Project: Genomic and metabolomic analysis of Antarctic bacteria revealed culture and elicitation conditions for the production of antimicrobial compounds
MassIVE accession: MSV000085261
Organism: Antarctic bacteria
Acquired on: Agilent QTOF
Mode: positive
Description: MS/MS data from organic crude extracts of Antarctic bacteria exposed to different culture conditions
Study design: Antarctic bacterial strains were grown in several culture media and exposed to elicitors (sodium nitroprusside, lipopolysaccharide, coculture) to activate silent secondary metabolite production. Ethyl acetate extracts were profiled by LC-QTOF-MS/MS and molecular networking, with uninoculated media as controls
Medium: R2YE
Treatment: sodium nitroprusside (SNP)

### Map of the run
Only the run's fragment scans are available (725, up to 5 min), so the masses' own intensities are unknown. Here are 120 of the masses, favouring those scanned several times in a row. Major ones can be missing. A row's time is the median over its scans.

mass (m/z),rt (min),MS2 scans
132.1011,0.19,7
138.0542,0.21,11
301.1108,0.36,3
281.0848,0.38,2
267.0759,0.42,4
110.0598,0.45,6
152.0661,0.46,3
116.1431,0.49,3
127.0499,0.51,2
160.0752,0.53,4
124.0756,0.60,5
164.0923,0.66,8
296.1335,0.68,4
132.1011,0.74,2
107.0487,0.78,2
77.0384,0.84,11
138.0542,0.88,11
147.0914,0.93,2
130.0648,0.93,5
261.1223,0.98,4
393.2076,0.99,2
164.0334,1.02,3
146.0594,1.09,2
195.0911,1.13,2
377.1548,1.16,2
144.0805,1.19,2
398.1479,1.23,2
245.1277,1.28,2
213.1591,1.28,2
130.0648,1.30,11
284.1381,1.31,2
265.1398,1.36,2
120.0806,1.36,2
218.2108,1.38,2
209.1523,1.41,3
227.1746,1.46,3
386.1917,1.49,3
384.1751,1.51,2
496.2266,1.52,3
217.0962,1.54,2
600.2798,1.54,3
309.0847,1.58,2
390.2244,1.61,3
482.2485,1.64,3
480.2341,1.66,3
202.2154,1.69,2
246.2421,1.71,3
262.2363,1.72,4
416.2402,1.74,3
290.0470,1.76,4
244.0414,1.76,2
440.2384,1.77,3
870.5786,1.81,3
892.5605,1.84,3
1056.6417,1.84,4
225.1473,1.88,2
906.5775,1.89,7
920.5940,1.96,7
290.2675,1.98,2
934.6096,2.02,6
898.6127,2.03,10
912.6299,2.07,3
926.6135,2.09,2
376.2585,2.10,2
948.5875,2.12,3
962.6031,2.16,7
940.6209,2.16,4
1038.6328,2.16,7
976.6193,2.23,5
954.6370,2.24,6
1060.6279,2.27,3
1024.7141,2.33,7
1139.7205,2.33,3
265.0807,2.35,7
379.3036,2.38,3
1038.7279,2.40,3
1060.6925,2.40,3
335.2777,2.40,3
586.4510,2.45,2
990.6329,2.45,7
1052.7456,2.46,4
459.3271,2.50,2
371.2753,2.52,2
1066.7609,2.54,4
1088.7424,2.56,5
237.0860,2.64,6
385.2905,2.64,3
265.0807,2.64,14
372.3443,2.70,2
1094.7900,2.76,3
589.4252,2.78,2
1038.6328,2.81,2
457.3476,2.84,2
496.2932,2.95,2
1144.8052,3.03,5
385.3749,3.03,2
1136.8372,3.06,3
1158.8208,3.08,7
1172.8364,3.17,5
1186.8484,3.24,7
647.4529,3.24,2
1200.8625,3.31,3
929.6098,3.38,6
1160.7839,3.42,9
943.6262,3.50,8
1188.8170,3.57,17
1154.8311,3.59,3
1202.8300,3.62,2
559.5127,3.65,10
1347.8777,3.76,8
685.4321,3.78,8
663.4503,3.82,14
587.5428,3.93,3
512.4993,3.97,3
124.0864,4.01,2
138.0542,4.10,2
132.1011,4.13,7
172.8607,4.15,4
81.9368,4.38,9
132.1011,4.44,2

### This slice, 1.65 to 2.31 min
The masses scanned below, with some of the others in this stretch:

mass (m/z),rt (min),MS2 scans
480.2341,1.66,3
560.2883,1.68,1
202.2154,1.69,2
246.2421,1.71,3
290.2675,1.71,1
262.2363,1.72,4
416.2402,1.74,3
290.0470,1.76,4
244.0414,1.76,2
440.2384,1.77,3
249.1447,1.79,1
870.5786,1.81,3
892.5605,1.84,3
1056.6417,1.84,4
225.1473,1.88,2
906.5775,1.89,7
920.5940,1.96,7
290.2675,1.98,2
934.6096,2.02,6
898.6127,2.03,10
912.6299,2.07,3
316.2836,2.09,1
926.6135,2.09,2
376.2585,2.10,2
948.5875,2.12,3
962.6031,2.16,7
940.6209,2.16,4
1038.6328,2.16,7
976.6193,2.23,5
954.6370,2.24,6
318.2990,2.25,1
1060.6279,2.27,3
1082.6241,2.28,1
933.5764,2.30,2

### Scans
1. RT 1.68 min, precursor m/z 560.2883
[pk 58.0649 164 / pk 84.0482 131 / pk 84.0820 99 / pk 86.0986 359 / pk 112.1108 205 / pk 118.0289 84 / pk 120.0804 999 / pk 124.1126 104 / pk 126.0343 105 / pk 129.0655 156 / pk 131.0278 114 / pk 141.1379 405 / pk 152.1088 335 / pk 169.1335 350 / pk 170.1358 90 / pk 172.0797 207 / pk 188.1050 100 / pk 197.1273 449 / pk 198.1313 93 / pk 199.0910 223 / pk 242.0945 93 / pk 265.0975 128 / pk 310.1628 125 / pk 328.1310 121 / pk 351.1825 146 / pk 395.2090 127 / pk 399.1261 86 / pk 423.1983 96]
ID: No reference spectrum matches. No confident formula. Fragments with one fitting formula: 141.1379 C8H17N2+, 124.1126 C8H14N+, 112.1108 C7H14N+, 84.0820 C5H10N+, 58.0649 C3H8N+.

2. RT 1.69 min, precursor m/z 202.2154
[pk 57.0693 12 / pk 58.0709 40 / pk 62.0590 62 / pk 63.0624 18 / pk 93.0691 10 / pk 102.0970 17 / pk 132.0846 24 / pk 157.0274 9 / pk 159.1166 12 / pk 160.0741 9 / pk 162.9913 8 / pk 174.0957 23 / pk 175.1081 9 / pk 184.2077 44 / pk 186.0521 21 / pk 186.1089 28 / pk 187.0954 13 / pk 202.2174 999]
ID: Ion formula probably C12H28NO+.

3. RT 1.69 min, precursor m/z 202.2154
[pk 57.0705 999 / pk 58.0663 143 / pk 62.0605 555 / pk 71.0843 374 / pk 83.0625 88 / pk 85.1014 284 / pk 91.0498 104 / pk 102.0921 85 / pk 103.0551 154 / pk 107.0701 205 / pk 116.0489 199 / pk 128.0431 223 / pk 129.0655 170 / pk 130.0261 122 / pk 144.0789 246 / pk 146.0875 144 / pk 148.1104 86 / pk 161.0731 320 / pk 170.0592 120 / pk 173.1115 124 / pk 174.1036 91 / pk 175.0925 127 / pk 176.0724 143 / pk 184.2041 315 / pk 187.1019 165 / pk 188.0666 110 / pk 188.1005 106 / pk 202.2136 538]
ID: Ion C12H28NO+, likely [M+H]+ of C12H27NO; structure open.

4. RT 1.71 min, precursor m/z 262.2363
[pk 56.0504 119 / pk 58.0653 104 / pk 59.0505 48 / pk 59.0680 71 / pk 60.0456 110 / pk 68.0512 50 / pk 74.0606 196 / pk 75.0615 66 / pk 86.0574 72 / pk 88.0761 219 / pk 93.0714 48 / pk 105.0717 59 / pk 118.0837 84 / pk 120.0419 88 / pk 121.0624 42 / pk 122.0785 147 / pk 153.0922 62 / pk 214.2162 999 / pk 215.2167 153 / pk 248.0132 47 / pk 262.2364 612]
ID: Ion C14H32NO3+, likely [M+H]+ of C14H31NO3; structure open. This scan alone may not settle the call. Confidence 0.75.

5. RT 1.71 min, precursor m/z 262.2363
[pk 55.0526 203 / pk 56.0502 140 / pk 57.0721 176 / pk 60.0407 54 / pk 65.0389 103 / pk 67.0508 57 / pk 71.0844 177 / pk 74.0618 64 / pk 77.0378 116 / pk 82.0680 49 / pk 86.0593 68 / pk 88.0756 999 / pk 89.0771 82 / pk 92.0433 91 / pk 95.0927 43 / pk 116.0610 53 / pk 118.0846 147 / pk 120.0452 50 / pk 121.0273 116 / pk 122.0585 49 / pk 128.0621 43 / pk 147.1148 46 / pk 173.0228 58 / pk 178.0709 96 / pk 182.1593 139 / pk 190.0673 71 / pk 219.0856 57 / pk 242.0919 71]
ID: Ion formula probably C14H32NO3+. Confidence 0.55.

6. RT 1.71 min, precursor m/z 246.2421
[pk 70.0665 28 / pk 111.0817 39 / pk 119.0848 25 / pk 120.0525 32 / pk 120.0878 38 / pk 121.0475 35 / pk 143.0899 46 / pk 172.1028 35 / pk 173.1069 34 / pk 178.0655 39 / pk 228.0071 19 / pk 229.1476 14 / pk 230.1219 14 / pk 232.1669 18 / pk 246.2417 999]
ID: Ion formula probably C14H32NO2+. This scan alone may not settle the call.

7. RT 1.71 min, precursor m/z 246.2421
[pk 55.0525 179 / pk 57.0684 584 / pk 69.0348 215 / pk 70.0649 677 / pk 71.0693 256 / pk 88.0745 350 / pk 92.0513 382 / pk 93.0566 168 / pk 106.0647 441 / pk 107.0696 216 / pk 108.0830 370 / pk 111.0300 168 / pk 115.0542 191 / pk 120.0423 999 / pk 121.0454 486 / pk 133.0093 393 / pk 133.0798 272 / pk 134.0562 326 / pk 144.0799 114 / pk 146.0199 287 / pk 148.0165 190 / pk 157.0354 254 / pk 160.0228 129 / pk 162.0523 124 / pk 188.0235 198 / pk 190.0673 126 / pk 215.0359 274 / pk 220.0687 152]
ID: Ion formula probably C14H32NO2+. Much of the strong signal is not assigned to this ion.

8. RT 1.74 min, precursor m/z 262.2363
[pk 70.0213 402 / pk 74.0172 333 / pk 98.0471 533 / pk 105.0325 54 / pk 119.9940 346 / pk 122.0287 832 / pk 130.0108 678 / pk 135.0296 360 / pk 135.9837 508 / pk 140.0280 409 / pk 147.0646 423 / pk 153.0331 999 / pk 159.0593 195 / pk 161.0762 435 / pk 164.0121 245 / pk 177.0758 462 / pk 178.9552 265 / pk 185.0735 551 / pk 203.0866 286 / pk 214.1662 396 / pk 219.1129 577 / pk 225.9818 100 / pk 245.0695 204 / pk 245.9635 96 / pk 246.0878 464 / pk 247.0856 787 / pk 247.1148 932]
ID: Ion formula probably C14H32NO3+. This scan alone may not settle the call. Much of the strong signal is not assigned to this ion.

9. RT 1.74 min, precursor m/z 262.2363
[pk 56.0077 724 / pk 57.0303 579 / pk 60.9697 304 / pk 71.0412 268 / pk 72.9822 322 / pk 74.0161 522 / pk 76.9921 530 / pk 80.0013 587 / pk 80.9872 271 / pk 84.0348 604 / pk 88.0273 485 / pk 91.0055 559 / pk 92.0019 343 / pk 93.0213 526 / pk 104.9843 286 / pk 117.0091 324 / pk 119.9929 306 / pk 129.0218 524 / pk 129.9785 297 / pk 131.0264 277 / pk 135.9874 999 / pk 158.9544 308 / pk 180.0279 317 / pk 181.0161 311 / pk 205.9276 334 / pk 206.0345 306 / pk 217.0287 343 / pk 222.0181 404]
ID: Ion formula probably C14H32NO3+. This scan alone may not settle the call. Much of the strong signal is not assigned to this ion.

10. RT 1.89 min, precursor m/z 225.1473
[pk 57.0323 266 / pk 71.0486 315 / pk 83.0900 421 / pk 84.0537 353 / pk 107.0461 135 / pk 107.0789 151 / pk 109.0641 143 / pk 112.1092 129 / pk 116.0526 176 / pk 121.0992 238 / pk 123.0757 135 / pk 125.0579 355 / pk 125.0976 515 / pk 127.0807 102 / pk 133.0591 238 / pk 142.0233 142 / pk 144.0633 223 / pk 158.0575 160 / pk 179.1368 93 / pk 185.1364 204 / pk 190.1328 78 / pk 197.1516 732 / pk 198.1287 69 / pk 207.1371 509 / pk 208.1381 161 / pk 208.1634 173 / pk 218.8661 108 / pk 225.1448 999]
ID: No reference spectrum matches. No confident formula. Neutral losses: H2O to 207.1371, CO to 197.1516. Fragments with one fitting formula: 57.0323 C3H5O+.

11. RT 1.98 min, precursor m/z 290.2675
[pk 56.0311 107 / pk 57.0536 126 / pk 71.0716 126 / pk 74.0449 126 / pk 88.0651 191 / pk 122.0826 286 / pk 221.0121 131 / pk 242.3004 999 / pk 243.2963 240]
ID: Ion formula C16H36NO3+; adduct and structure open. This scan alone may not settle the call. Much of the strong signal is not assigned to this ion.

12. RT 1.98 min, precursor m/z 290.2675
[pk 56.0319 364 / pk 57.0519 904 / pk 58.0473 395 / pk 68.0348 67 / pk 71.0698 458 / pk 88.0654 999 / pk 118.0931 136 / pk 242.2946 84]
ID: Ion formula C16H36NO3+; adduct and structure open. This scan alone may not settle the call. Much of the strong signal is not assigned to this ion.

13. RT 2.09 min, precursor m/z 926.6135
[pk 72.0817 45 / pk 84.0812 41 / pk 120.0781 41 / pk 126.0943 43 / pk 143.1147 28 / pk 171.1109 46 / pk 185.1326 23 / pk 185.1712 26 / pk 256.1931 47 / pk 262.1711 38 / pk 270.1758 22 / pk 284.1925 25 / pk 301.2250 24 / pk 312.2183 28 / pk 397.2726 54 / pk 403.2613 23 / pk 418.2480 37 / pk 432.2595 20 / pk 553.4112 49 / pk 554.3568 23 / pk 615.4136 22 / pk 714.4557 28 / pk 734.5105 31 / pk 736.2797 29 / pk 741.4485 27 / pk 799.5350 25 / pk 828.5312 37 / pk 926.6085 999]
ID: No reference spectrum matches. No confident formula. Fragments with one fitting formula: 84.0812 C5H10N+, 72.0817 C4H10N+.

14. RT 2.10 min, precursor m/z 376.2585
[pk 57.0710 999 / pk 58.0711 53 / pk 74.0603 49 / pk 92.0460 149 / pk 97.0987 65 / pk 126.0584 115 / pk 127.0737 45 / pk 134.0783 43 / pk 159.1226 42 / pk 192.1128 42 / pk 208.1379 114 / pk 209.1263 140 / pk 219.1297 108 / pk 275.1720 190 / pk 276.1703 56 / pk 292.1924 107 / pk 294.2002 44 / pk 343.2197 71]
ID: Tentatively CC(C)(C)C(=O)Nc1cc(NC(=O)C(C)(C)C)cc(NC(=O)C(C)(C)C)c1 (C21H33N3O3, [M+H]+). This scan alone may not settle the call. Confidence 0.60.
Candidates for C21H33N3O3 [M+H]+, with the chance of each:
  CC(C)(C)C(=O)Nc1cc(NC(=O)C(C)(C)C)cc(NC(=O)C(C)(C)C)c1, p=0.60
  other, p=0.40

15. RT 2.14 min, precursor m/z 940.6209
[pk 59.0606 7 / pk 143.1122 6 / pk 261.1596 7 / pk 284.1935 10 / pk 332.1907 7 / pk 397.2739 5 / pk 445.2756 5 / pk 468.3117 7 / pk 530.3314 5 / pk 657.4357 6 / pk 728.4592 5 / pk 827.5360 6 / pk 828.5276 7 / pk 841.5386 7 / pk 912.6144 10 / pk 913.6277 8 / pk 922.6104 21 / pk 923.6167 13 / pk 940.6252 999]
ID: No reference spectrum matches. No confident formula. Neutral losses: H2O to 922.6104. Fragments with one fitting formula: 59.0606 C2H7N2+.

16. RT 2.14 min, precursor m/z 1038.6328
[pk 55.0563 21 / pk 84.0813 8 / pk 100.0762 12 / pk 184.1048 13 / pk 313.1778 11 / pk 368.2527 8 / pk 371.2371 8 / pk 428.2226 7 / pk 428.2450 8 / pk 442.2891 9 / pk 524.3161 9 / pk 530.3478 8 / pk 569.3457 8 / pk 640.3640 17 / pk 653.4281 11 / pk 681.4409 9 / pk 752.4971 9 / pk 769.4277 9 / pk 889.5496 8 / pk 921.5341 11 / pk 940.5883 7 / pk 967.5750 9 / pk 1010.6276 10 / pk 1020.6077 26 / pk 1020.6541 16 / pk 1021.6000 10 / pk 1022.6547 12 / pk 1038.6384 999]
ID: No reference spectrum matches. No confident formula. Neutral losses: NH3 to 1021.6000. Fragments with one fitting formula: 84.0813 C5H10N+.

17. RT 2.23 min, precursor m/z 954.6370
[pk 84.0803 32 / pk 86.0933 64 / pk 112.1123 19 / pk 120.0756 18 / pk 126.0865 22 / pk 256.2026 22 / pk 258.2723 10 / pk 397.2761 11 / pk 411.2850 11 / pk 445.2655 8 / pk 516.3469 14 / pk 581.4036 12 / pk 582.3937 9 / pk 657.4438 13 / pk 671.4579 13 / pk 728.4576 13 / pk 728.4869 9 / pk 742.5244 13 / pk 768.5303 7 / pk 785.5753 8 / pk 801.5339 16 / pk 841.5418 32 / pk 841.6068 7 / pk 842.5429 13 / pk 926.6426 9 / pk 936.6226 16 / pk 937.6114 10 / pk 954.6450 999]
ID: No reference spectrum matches. No confident formula. Neutral losses: NH3 to 937.6114, H2O to 936.6226, CO to 926.6426. Fragments with one fitting formula: 112.1123 C7H14N+, 84.0803 C5H10N+.

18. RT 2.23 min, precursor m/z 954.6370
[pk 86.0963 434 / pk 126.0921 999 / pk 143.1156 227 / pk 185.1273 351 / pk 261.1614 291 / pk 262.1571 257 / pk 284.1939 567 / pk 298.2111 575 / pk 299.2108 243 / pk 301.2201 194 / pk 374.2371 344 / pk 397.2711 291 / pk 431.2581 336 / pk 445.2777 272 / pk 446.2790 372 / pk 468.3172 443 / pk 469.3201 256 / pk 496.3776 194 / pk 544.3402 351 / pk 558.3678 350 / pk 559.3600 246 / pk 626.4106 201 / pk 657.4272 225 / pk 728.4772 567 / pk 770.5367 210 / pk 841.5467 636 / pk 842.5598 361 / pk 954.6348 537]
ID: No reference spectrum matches. No confident formula. Fragments with one fitting formula: 126.0921 C7H12NO+, 86.0963 C5H12N+.

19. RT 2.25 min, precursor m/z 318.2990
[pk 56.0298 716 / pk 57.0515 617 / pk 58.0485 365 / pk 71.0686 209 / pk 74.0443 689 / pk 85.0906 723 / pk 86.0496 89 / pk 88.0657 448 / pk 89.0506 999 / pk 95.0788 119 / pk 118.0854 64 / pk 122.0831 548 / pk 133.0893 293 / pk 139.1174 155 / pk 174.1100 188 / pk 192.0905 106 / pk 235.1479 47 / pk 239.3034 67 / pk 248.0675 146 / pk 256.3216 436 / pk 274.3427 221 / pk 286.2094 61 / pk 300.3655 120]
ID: Ion formula probably C18H40NO3+. This scan alone may not settle the call. Much of the strong signal is not assigned to this ion.

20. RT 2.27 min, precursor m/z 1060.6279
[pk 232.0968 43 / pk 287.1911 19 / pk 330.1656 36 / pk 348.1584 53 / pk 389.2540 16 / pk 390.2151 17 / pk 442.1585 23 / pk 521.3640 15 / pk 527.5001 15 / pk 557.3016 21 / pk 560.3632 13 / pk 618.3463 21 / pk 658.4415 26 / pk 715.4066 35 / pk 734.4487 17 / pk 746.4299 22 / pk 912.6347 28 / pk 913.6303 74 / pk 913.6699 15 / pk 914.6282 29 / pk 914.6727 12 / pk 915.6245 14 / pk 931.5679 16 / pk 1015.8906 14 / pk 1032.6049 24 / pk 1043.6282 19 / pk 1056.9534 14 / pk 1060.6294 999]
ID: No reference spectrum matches. No confident formula. Neutral losses: C2H4 to 1032.6049.

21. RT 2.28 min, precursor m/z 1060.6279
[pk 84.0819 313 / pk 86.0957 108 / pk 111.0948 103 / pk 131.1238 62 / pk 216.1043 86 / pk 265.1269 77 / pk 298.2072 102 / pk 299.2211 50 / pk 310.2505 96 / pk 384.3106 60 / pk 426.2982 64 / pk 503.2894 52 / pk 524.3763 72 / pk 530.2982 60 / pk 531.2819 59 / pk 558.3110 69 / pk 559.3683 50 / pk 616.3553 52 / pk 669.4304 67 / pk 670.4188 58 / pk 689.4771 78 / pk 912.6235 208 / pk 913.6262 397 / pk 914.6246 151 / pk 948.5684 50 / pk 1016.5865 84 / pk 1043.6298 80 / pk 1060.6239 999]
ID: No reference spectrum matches. No confident formula. Fragments with one fitting formula: 86.0957 C5H12N+, 84.0819 C5H10N+.

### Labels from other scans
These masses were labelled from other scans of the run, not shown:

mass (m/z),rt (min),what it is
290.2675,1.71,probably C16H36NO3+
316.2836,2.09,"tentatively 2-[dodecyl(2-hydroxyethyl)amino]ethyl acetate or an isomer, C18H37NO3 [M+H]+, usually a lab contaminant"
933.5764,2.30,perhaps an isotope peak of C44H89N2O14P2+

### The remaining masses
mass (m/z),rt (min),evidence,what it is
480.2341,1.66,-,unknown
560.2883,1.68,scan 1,unknown
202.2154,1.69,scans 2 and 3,probably C12H27NO [M+H]+
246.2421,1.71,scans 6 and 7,tentatively C14H32NO2+
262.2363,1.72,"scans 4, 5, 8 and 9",probably C14H31NO3 [M+H]+
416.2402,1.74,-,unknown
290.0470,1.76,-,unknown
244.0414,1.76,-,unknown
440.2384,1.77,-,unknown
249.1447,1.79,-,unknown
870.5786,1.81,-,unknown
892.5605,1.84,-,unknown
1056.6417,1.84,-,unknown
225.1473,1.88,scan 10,unknown
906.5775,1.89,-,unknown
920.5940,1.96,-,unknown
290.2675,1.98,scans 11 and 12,probably C16H36NO3+ (the spectrum may be mixed)
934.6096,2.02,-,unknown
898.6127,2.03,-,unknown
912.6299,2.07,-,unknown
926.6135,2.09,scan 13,unknown
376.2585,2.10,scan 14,"tentatively CC(C)(C)C(=O)Nc1cc(NC(=O)C(C)(C)C)cc(NC(=O)C(C)(C)C)c1, C21H33N3O3 [M+H]+, usually a lab contaminant"
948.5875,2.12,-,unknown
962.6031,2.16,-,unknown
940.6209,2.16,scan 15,unknown
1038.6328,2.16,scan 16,unknown
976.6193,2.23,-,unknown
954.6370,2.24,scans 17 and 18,unknown
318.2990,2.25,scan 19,tentatively C18H40NO3+ (the spectrum may be mixed)
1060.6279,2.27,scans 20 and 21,unknown
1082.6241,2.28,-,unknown